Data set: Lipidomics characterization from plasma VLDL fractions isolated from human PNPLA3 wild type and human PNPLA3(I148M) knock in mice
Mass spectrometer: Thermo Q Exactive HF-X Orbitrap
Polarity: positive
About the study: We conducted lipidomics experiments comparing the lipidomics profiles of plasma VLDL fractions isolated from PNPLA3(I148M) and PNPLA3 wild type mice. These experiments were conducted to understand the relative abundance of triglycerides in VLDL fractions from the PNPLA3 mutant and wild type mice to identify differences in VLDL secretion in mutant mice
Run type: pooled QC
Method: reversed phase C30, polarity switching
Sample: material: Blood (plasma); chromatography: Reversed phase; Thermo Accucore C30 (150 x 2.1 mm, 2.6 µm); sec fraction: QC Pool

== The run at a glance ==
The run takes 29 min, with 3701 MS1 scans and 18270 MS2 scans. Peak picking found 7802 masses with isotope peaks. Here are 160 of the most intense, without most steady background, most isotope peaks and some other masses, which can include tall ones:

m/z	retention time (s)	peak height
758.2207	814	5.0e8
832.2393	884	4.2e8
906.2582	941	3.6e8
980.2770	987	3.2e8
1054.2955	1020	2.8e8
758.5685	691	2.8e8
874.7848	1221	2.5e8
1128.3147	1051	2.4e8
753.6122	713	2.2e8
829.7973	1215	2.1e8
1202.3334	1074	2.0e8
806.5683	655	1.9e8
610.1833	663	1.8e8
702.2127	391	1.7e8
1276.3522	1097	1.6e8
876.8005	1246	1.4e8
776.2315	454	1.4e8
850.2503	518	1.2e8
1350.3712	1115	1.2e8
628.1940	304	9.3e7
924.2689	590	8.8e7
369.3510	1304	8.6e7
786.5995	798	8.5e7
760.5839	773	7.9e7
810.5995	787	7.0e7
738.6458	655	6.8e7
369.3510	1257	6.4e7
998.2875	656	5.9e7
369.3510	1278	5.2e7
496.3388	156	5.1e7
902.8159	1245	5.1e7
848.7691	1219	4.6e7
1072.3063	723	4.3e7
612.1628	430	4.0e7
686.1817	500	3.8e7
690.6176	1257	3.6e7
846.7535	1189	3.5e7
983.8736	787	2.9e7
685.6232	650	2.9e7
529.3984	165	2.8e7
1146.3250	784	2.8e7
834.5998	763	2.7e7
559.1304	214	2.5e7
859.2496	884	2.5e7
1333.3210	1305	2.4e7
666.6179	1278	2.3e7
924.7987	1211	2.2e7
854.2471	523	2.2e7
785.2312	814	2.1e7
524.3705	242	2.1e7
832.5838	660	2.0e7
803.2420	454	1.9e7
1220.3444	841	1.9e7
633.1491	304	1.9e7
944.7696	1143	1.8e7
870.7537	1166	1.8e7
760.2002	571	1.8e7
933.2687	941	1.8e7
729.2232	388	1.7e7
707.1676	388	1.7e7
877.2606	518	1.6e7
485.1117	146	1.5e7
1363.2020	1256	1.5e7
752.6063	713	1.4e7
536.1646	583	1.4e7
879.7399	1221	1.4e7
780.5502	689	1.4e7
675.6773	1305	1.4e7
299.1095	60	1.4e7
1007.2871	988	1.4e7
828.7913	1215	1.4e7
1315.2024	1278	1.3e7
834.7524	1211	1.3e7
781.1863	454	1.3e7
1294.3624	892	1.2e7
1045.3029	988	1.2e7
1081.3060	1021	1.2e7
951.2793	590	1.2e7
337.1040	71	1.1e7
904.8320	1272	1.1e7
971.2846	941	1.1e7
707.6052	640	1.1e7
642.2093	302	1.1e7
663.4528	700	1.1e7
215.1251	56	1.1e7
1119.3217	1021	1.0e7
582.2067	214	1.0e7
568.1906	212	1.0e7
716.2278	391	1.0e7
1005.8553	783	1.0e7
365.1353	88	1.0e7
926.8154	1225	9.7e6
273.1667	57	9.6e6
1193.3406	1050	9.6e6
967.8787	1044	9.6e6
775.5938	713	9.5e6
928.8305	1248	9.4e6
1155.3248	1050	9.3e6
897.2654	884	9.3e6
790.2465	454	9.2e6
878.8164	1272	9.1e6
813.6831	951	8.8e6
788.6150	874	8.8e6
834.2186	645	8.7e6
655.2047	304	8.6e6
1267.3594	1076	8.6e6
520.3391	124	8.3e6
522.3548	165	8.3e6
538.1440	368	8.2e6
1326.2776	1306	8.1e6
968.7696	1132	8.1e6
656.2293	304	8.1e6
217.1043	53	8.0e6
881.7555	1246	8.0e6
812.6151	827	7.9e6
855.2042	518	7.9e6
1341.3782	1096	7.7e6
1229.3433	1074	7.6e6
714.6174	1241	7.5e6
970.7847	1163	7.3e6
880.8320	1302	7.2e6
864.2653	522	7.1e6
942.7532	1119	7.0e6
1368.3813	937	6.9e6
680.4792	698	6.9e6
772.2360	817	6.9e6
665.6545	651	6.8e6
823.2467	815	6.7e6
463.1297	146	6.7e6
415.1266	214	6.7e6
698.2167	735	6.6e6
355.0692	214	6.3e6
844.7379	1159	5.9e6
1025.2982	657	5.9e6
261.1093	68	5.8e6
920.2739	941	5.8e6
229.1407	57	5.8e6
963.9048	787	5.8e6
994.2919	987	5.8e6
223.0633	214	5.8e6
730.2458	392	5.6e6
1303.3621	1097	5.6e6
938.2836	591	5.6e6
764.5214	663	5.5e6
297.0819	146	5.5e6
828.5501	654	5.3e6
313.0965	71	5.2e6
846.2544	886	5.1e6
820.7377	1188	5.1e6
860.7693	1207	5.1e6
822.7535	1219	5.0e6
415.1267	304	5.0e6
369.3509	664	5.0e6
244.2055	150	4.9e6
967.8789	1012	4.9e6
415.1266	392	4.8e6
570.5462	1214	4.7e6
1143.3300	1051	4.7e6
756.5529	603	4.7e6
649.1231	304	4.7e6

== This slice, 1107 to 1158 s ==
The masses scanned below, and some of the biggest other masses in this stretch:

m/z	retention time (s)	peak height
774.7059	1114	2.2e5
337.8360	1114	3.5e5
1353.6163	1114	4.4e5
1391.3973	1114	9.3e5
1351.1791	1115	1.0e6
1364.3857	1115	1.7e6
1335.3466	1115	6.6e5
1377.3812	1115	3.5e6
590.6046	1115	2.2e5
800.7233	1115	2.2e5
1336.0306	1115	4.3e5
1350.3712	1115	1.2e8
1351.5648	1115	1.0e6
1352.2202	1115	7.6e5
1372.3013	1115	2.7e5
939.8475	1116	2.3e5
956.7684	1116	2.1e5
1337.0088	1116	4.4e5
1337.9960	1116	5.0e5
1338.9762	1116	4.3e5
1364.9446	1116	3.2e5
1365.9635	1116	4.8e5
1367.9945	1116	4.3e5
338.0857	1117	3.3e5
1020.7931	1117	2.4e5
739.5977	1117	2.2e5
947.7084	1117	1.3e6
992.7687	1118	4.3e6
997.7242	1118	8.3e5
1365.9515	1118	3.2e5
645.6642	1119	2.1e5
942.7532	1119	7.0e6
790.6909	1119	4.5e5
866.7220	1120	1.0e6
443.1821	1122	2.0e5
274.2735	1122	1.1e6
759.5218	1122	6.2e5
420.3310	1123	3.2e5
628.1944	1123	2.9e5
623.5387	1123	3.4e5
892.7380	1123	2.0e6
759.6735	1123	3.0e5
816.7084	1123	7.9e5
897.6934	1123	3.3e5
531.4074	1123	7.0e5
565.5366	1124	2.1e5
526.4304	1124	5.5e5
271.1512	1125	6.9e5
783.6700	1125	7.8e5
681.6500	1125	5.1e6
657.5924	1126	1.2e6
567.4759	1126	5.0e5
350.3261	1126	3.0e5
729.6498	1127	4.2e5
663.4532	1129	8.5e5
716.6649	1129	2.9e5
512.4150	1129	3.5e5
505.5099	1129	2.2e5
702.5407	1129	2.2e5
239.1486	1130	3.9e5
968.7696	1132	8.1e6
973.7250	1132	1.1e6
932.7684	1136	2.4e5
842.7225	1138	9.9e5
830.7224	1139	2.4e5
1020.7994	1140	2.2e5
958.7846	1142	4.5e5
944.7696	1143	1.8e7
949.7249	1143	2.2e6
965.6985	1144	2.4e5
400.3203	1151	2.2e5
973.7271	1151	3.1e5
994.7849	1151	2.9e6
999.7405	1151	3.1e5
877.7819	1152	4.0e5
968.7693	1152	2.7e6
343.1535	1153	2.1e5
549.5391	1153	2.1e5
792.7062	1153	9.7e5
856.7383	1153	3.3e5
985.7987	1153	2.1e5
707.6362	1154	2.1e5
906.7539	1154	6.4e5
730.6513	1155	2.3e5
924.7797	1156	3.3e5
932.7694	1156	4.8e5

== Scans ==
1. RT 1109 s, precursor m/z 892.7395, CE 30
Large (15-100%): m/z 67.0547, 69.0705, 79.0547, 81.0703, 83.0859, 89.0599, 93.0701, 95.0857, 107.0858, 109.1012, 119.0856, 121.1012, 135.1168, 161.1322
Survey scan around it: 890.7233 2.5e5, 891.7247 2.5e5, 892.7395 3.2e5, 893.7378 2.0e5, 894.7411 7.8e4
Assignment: Ion C57H98NO6+, likely [M+NH4]+ of C57H94O6; structure open. (p = 0.95).
Assigned peaks:
67.0547 C5H7+
69.0705 C5H9+
79.0547 C6H7+
81.0703 C6H9+
83.0859 C6H11+
93.0701 C7H9+
95.0857 C7H11+
107.0858 C8H11+
109.1012 C8H13+
119.0856 C9H11+
121.1012 C9H13+
135.1168 C10H15+
161.1322 C12H17+

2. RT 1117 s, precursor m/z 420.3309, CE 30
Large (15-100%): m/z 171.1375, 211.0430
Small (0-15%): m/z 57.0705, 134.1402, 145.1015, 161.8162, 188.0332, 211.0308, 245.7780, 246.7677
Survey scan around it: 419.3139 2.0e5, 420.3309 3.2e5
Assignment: [M+NH4]+ of C22H42O6; probably Triethylene glycol bis(2-ethylhexanoate), CCCCC(CC)C(=O)OCCOCCOCCOC(=O)C(CC)CCCC or a near isomer. (p = 0.73).
Assigned peaks:
57.0705 C4H9+
145.1015 C11H13+
171.1375 C10H19O2+
Chance of each structure for C22H42O6 [M+NH4]+:
Triethylene glycol bis(2-ethylhexanoate), CCCCC(CC)C(=O)OCCOCCOCCOC(=O)C(CC)CCCC: 0.25
2-[2-(2-octanoyloxyethoxy)ethoxy]ethyl octanoate, CCCCCCCC(=O)OCCOCCOCCOC(=O)CCCCCCC: 0.03
CCCC(CCC)C(=O)OCCOCCOCCOC(=O)C(CCC)CCC (in silico): 0.03
not listed: 0.69

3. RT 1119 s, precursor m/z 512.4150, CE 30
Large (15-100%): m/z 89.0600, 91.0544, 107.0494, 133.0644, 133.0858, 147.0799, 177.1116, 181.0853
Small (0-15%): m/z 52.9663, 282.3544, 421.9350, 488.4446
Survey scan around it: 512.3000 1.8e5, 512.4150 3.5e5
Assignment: Best ion formula, uncertain: C26H58NO8+. The call may need more than this one scan. (p = 0.72).
Assigned peaks:
89.0600 C4H9O2+
91.0544 C7H7+
107.0494 C7H7O+
133.0644 C9H9O+
133.0858 C6H13O3+
147.0799 C10H11O+
177.1116 C8H17O4+
181.0853 C10H13O3+
Chance of each structure for C26H54O8 [M+NH4]+:
Dodecylheptaglycol, CCCCCCCCCCCCOCCOCCOCCOCCOCCOCCOCCO: 0.45
not listed: 0.55

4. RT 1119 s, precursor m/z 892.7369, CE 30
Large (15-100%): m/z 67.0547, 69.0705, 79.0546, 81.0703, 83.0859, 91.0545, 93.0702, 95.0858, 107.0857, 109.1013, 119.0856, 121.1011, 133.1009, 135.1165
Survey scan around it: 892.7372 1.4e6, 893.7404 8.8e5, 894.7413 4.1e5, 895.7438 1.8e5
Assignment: Ion C57H98NO6+, likely [M+NH4]+ of C57H94O6; structure open. (p = 0.97).
Assigned peaks:
67.0547 C5H7+
69.0705 C5H9+
79.0546 C6H7+
81.0703 C6H9+
83.0859 C6H11+
91.0545 C7H7+
93.0702 C7H9+
95.0858 C7H11+
107.0857 C8H11+
109.1013 C8H13+
119.0856 C9H11+
121.1011 C9H13+
133.1009 C10H13+
135.1165 C10H15+

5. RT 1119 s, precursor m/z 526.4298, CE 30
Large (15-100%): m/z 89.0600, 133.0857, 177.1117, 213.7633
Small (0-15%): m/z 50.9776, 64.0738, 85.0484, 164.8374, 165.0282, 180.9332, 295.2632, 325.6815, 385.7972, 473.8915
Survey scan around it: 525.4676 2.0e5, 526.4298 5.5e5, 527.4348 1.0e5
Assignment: Ion C27H60NO8+, likely [M+NH4]+ of C27H56O8; structure open. A better scan would help confirm this. (p = 0.92).
Chance of each structure for C27H56O8 [M+NH4]+:
CCCCCCCCCCCCCOCCOCCOCCOCCOCCOCCOCCO: 0.17
CCCCCCCCCCCC(C)OCCOCCOCCOCCOCCOCCOCCO (in silico): 0.09
not listed: 0.74

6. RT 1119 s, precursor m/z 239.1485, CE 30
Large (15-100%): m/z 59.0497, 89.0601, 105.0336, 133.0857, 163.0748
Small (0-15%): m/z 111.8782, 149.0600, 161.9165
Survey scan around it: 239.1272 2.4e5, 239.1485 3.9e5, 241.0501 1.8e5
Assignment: [M+H]+ of C10H22O6; a weak lead is pentaethylene glycol, OCCOCCOCCOCCOCCO or something close to it. (p = 0.62).
Assigned peaks:
59.0497 C3H7O+
89.0601 C4H9O2+
105.0336 C7H5O+
133.0857 C6H13O3+
Chance of each structure for C10H22O6 [M+H]+:
pentaethylene glycol, OCCOCCOCCOCCOCCO: 0.26
not listed: 0.74

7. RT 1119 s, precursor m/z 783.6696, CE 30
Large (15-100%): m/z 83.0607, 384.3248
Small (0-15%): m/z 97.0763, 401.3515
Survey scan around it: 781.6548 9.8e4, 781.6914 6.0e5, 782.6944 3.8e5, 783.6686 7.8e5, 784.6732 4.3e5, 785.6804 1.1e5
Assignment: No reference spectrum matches. No confident formula. Fragments with one fitting formula: 97.0763 C5H9N2+, 83.0607 C4H7N2+.

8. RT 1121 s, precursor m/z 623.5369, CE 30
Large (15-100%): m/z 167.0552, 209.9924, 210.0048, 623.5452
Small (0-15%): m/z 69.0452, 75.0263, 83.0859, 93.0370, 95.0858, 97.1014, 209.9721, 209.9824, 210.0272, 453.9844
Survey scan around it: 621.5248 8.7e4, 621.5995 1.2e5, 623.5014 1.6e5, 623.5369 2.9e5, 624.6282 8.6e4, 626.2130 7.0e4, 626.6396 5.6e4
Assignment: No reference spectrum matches. No confident formula. Fragments with one fitting formula: 97.1014 C7H13+, 95.0858 C7H11+, 83.0859 C6H11+, 69.0452 C3H5N2+.

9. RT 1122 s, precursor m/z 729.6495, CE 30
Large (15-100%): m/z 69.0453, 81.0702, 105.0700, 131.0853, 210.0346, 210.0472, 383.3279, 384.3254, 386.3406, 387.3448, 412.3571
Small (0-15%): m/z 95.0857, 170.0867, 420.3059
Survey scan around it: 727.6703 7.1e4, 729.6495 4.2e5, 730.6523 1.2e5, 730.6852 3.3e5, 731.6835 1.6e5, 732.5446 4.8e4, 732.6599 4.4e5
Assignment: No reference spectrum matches. No confident formula. Fragments with one fitting formula: 131.0853 C10H11+, 105.0700 C8H9+, 95.0857 C7H11+, 81.0702 C6H9+.

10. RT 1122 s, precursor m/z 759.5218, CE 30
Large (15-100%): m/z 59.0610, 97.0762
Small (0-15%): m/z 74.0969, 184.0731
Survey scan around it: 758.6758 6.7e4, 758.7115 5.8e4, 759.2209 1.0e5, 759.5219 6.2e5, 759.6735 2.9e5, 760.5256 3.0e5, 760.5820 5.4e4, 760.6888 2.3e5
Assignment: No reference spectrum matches. No confident formula. Fragments with one fitting formula: 97.0762 C5H9N2+, 74.0969 C4H12N+.

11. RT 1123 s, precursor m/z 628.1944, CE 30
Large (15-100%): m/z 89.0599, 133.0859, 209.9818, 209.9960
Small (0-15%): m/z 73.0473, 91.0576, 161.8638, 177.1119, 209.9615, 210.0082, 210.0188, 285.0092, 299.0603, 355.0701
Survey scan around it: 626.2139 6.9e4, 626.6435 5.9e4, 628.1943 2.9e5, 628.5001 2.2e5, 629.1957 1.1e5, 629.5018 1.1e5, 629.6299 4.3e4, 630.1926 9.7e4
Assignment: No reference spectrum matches. No confident formula. Fragments with one fitting formula: 133.0859 C6H13O3+, 89.0599 C4H9O2+. Possible markers: 133.0859 (polyethylene glycol unit), 89.0599 (polyethylene glycol unit).

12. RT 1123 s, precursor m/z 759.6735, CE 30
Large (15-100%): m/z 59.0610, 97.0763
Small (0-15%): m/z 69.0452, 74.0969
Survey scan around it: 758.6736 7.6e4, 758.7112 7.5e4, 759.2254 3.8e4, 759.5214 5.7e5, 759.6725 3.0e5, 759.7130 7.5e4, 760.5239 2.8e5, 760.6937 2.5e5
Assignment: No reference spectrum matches. No confident formula. Fragments with one fitting formula: 97.0763 C5H9N2+, 74.0969 C4H12N+. The spectrum may be mixed.

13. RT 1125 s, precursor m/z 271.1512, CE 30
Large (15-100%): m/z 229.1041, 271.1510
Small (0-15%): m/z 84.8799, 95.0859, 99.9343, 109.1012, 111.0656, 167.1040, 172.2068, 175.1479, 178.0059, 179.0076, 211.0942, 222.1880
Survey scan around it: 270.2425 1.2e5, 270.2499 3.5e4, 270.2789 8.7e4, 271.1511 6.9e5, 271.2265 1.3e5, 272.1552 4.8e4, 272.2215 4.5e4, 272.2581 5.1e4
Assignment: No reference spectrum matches. No confident formula. Neutral losses: C3H6 to 229.1041. Fragments with one fitting formula: 109.1012 C8H13+, 95.0859 C7H11+.

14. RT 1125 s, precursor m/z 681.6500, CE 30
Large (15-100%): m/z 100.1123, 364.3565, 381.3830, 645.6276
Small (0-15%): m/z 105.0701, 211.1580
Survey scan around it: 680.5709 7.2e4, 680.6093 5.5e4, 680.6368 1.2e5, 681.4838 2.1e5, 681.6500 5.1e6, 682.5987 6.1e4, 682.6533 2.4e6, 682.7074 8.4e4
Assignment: Ion formula C42H85N2O4+; adduct and structure open.

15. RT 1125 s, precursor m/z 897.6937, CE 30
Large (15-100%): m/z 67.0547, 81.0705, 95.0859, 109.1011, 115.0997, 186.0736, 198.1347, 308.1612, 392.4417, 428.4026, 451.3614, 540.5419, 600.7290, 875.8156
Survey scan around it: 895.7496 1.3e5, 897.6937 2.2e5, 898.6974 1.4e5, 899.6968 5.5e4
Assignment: This mass peaks at the same time as that of scan 1, and together they fit one molecule, C57H94O6, as [M+NH4]+ there and [M+Na]+ here. The ion is then C57H94NaO6+.

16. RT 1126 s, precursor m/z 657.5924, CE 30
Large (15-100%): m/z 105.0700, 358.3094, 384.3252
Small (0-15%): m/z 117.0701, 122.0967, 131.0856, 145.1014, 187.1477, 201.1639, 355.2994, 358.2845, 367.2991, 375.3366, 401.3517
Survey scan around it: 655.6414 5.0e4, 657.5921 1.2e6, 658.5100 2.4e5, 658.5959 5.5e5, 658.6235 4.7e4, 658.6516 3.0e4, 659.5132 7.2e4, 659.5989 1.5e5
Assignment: Best ion formula, uncertain: C42H77N2O3+.

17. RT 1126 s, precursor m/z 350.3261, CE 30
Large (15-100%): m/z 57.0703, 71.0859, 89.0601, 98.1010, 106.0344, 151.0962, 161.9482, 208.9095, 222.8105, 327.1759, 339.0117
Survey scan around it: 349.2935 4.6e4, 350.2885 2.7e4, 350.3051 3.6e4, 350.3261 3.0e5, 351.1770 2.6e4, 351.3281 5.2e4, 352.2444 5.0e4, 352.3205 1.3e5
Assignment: [M+NH4]+ of C19H40O4; a weak lead is 2-[2-(2-tridecoxyethoxy)ethoxy]ethanol, CCCCCCCCCCCCCOCCOCCOCCO or something close to it. A better scan would help confirm this. (p = 0.55).
Assigned peaks:
57.0703 C4H9+
71.0859 C5H11+
151.0962 C6H15O4+

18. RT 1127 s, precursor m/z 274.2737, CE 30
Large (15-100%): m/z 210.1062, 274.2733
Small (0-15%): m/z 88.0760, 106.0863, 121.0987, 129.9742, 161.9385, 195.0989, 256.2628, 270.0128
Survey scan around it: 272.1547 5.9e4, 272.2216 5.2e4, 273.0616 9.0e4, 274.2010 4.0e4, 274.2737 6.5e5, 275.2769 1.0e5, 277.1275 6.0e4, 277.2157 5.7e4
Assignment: Best ion formula, uncertain: C16H36NO2+. The call may need more than this one scan.

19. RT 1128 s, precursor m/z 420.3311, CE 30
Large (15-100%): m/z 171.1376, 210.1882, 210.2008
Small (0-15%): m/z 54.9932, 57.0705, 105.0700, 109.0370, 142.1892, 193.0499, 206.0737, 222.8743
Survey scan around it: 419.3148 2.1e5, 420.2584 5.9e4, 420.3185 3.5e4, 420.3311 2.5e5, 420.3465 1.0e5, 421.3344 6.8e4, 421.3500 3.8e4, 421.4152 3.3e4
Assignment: [M+NH4]+ of C22H42O6; a weak lead is Triethylene glycol bis(2-ethylhexanoate), CCCCC(CC)C(=O)OCCOCCOCCOC(=O)C(CC)CCCC or something close to it. A better scan would help confirm this. (p = 0.69).
Assigned peaks:
57.0705 C4H9+
105.0700 C8H9+
171.1376 C10H19O2+
Chance of each structure for C22H42O6 [M+NH4]+:
Triethylene glycol bis(2-ethylhexanoate), CCCCC(CC)C(=O)OCCOCCOCCOC(=O)C(CC)CCCC: 0.41
2-[2-(2-octanoyloxyethoxy)ethoxy]ethyl octanoate, CCCCCCCC(=O)OCCOCCOCCOC(=O)CCCCCCC: 0.03
CCCC(CCC)C(=O)OCCOCCOCCOC(=O)C(CCC)CCC (in silico): 0.03
not listed: 0.53

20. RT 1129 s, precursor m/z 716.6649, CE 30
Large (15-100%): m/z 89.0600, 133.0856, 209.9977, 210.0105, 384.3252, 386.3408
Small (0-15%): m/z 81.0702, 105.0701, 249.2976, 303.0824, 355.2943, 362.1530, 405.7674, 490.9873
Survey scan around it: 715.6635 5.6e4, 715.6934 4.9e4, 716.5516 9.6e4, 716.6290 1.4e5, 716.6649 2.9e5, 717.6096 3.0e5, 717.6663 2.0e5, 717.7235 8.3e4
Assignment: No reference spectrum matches. No confident formula. Fragments with one fitting formula: 133.0856 C6H13O3+, 105.0701 C8H9+, 89.0600 C4H9O2+, 81.0702 C6H9+. Possible markers: 133.0856 (polyethylene glycol unit), 89.0600 (polyethylene glycol unit).

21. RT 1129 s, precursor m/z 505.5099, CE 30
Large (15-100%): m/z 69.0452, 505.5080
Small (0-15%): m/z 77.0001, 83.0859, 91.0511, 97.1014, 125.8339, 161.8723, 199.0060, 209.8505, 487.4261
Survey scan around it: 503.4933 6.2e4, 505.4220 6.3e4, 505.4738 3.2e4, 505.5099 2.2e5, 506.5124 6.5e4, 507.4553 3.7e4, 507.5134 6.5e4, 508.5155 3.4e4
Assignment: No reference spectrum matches. Ranked ion formulas (unconfirmed): C33H65N2O+, score 0.12. Fragments with one fitting formula: 97.1014 C7H13+, 83.0859 C6H11+, 69.0452 C3H5N2+.

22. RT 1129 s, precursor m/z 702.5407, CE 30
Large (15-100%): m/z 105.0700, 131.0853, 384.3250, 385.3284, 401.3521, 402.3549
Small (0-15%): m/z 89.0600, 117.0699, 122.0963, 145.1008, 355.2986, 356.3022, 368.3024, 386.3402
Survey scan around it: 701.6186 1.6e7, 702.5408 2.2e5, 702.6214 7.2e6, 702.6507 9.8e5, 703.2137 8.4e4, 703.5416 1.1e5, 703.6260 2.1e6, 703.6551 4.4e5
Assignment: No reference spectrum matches. No confident formula. Fragments with one fitting formula: 131.0853 C10H11+, 122.0963 C8H12N+, 117.0699 C9H9+, 105.0700 C8H9+, 89.0600 C4H9O2+. The spectrum may be mixed.

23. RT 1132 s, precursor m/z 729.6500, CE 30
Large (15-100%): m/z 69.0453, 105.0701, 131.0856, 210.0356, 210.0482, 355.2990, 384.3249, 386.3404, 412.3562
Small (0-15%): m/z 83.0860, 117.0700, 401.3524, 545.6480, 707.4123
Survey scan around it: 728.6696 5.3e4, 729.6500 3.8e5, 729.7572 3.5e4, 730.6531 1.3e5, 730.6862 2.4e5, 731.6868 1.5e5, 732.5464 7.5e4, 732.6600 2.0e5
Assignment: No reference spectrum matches. No confident formula. Fragments with one fitting formula: 131.0856 C10H11+, 117.0700 C9H9+, 105.0701 C8H9+, 83.0860 C6H11+.

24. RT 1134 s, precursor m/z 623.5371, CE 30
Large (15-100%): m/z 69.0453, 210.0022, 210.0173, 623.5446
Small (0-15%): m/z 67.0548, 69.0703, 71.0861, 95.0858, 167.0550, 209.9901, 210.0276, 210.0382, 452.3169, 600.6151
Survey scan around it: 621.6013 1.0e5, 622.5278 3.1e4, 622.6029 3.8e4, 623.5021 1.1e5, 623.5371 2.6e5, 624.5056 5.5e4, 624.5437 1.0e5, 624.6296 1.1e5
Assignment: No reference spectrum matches. No confident formula. Fragments with one fitting formula: 95.0858 C7H11+, 71.0861 C5H11+, 69.0703 C5H9+, 69.0453 C3H5N2+, 67.0548 C5H7+.

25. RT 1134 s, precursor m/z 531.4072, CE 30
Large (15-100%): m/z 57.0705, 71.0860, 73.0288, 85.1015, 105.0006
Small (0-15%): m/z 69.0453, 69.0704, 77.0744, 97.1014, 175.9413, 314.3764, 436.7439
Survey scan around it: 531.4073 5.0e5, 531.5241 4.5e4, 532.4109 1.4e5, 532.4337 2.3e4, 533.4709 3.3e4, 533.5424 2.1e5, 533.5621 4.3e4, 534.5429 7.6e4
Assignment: [M+H]+ of C30H58O5S; probably CCCCCCCCCCCCOC(=O)CCSCCC(=O)OCCCCCCC(O)CCCCC or a near isomer. (p = 0.84). Class: Carboxylic acids and derivatives.
Assigned peaks:
57.0705 C4H9+
69.0704 C5H9+
71.0860 C5H11+
73.0288 C3H5O2+
85.1015 C6H13+
97.1014 C7H13+
105.0006 C3H5O2S+

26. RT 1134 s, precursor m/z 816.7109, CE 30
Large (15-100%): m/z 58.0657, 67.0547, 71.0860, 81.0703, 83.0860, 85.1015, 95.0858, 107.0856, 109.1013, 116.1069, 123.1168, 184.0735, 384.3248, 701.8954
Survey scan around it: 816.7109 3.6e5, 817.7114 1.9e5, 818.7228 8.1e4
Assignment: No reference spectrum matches. No confident formula. Fragments with one fitting formula: 123.1168 C9H15+, 116.1069 C6H14NO+, 109.1013 C8H13+, 107.0856 C8H11+, 95.0858 C7H11+, 85.1015 C6H13+, 83.0860 C6H11+, 81.0703 C6H9+, 71.0860 C5H11+, 67.0547 C5H7+, 58.0657 C3H8N+.

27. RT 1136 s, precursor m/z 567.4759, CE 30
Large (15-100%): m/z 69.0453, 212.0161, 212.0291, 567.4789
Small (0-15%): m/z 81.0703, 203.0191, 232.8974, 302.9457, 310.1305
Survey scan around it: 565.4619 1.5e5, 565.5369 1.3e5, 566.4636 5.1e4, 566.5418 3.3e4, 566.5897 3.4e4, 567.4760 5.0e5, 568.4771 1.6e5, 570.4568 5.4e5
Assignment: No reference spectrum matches. No confident formula. Fragments with one fitting formula: 81.0703 C6H9+, 69.0453 C3H5N2+.

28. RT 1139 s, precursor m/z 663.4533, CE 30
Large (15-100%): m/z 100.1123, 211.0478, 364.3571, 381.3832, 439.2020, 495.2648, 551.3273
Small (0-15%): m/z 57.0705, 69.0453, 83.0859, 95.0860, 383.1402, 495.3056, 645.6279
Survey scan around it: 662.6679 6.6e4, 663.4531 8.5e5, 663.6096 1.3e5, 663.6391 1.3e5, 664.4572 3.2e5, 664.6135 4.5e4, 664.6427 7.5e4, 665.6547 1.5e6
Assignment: Ion C42H64O4P+, likely [M+H]+ of C42H63O4P; structure open.

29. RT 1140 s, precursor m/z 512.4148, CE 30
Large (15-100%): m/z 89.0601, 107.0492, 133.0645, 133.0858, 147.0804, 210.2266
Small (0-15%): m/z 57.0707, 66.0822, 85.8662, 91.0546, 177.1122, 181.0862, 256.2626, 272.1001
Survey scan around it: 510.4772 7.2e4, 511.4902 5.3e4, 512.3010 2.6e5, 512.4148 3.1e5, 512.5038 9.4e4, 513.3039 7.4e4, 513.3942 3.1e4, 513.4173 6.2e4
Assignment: Best ion formula, uncertain: C26H58NO8+. The call may need more than this one scan. (p = 0.74) The spectrum may be mixed.
Assigned peaks:
57.0707 C4H9+
89.0601 C4H9O2+
91.0546 C7H7+
107.0492 C7H7O+
133.0645 C9H9O+
133.0858 C6H13O3+
147.0804 C10H11O+
177.1122 C8H17O4+
181.0862 C10H13O3+
Chance of each structure for C26H54O8 [M+NH4]+:
Dodecylheptaglycol, CCCCCCCCCCCCOCCOCCOCCOCCOCCOCCOCCO: 0.45
not listed: 0.55

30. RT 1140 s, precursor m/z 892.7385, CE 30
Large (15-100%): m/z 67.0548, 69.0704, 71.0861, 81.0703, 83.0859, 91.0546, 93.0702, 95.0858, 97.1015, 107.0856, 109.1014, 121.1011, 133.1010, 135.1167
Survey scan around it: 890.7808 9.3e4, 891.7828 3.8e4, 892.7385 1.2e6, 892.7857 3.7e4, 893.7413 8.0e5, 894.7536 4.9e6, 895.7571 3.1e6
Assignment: Ion C57H98NO6+, likely [M+NH4]+ of C57H94O6; structure open. (p = 0.99). Class: Glycerolipids.
Assigned peaks:
67.0548 C5H7+
69.0704 C5H9+
71.0861 C5H11+
81.0703 C6H9+
83.0859 C6H11+
91.0546 C7H7+
93.0702 C7H9+
95.0858 C7H11+
97.1015 C7H13+
107.0856 C8H11+
109.1014 C8H13+
121.1011 C9H13+
133.1010 C10H13+
135.1167 C10H15+

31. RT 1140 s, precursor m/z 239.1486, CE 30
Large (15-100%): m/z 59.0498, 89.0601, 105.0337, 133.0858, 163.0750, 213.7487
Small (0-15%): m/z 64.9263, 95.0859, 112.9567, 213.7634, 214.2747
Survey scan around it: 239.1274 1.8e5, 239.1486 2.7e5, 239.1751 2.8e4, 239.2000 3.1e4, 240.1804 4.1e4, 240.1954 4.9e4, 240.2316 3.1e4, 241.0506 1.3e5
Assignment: Ion formula C10H23O6+; adduct and structure open. May be an in-source fragment. (p = 0.97).
Assigned peaks:
59.0498 C3H7O+
89.0601 C4H9O2+
95.0859 C7H11+
105.0337 C7H5O+
133.0858 C6H13O3+

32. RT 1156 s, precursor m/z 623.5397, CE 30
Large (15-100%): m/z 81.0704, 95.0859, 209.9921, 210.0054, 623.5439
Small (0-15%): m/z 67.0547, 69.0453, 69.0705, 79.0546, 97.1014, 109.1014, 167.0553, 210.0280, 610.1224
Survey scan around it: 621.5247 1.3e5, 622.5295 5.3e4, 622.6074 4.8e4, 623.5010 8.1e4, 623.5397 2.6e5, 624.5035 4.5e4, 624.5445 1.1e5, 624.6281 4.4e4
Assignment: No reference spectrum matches. No confident formula. Fragments with one fitting formula: 109.1014 C8H13+, 97.1014 C7H13+, 95.0859 C7H11+, 81.0704 C6H9+, 79.0546 C6H7+, 69.0453 C3H5N2+, 67.0547 C5H7+.

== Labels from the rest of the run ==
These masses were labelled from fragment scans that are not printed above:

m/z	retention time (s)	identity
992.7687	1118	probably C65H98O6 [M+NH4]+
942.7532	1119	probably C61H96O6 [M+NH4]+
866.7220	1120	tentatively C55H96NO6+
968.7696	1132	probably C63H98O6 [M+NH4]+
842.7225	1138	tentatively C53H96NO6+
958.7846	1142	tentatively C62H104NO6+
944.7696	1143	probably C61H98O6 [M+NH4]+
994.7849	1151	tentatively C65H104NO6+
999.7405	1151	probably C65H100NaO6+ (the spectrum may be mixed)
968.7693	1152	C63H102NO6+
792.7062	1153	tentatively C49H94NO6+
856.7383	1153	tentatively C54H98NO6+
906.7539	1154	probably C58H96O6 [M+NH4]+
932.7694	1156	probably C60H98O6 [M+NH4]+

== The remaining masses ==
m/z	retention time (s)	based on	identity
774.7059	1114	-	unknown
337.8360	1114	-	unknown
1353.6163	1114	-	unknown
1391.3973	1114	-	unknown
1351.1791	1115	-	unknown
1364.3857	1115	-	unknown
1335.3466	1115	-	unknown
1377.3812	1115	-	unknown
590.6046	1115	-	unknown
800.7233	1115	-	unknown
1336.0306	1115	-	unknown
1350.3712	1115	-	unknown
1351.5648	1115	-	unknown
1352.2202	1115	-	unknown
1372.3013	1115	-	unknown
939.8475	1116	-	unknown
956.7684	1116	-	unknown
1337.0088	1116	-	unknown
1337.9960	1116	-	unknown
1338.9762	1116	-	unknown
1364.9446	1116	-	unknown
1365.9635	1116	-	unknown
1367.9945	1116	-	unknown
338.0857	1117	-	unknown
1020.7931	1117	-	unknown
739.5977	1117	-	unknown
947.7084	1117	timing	probably [M+Na]+ of the molecule that gives 942.7532 (C61H96O6)
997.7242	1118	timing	probably [M+Na]+ of the molecule that gives 992.7687 (C65H98O6)
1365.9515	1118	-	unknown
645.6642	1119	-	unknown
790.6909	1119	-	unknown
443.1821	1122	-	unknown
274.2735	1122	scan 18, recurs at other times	tentatively C16H36NO2+ (perhaps background, or a peak's tail)
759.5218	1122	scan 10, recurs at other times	unknown (perhaps background, or a peak's tail)
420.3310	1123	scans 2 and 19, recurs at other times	likely Triethylene glycol bis(2-ethylhexanoate) or an isomer, C22H42O6 [M+NH4]+, usually a lab contaminant (perhaps background, or a peak's tail)
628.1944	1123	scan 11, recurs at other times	unknown (perhaps background, or a peak's tail)
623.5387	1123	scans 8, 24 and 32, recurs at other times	unknown (perhaps background, or a peak's tail)
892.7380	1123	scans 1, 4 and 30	probably C57H94O6 [M+NH4]+
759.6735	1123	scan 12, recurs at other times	unknown (perhaps background, or a peak's tail)
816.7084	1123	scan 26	unknown
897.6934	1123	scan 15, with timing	probably [M+Na]+ of the molecule that gives 892.7380 (C57H94O6)
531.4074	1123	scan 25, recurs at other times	likely CCCCCCCCCCCCOC(=O)CCSCCC(=O)OCCCCCCC(O)CCCCC or an isomer, C30H58O5S [M+H]+, usually a lab contaminant (perhaps background, or a peak's tail)
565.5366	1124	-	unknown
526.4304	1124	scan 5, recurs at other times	probably C27H56O8 [M+NH4]+ (perhaps background, or a peak's tail)
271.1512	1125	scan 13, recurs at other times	unknown (perhaps background, or a peak's tail)
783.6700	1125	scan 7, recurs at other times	unknown (perhaps background, or a peak's tail)
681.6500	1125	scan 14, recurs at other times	probably C42H85N2O4+ (perhaps background, or a peak's tail)
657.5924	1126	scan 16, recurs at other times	tentatively C42H77N2O3+ (perhaps background, or a peak's tail)
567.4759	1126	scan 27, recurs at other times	unknown (perhaps background, or a peak's tail)
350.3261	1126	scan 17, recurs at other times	tentatively 2-[2-(2-tridecoxyethoxy)ethoxy]ethanol or an isomer, C19H40O4 [M+NH4]+, usually a lab contaminant (perhaps background, or a peak's tail)
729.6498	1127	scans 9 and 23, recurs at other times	unknown (perhaps background, or a peak's tail)
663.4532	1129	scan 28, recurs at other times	probably C42H63O4P [M+H]+ (perhaps background, or a peak's tail)
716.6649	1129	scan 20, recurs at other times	unknown (perhaps background, or a peak's tail)
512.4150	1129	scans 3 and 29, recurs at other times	tentatively C26H58NO8+ (perhaps background, or a peak's tail)
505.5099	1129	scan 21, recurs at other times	unknown (perhaps background, or a peak's tail)
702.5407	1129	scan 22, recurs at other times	unknown (perhaps background, or a peak's tail)
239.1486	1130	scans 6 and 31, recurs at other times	tentatively pentaethylene glycol or an isomer, C10H22O6 [M+H]+, usually a lab contaminant (perhaps background, or a peak's tail)
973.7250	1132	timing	probably [M+Na]+ of the molecule that gives 968.7696 (C63H98O6)
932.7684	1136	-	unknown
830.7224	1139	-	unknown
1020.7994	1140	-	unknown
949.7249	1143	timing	probably [M+Na]+ of the molecule that gives 944.7696 (C61H98O6)
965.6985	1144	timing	probably [M+K]+ of the molecule that gives 944.7696 (C61H98O6)
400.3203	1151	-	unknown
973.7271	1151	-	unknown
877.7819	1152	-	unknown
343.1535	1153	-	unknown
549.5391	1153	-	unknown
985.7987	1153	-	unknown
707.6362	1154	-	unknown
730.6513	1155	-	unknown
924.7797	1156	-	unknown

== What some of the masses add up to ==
- At 1118 s, 2 masses probably come from one molecule, C65H98O6: 992.7687 [M+NH4]+ and 997.7242 [M+Na]+.
- At 1119 s, 2 masses probably come from one molecule, C61H96O6: 942.7532 [M+NH4]+ and 947.7084 [M+Na]+.
- At 1123 s, 2 masses probably come from one molecule, C57H94O6: 892.7380 [M+NH4]+ and 897.6934 [M+Na]+.
- At 1132 s, 2 masses probably come from one molecule, C63H98O6: 968.7696 [M+NH4]+ and 973.7250 [M+Na]+.
- At 1143 s, 3 masses probably come from one molecule, C61H98O6: 944.7696 [M+NH4]+, 949.7249 [M+Na]+ and 965.6985 [M+K]+.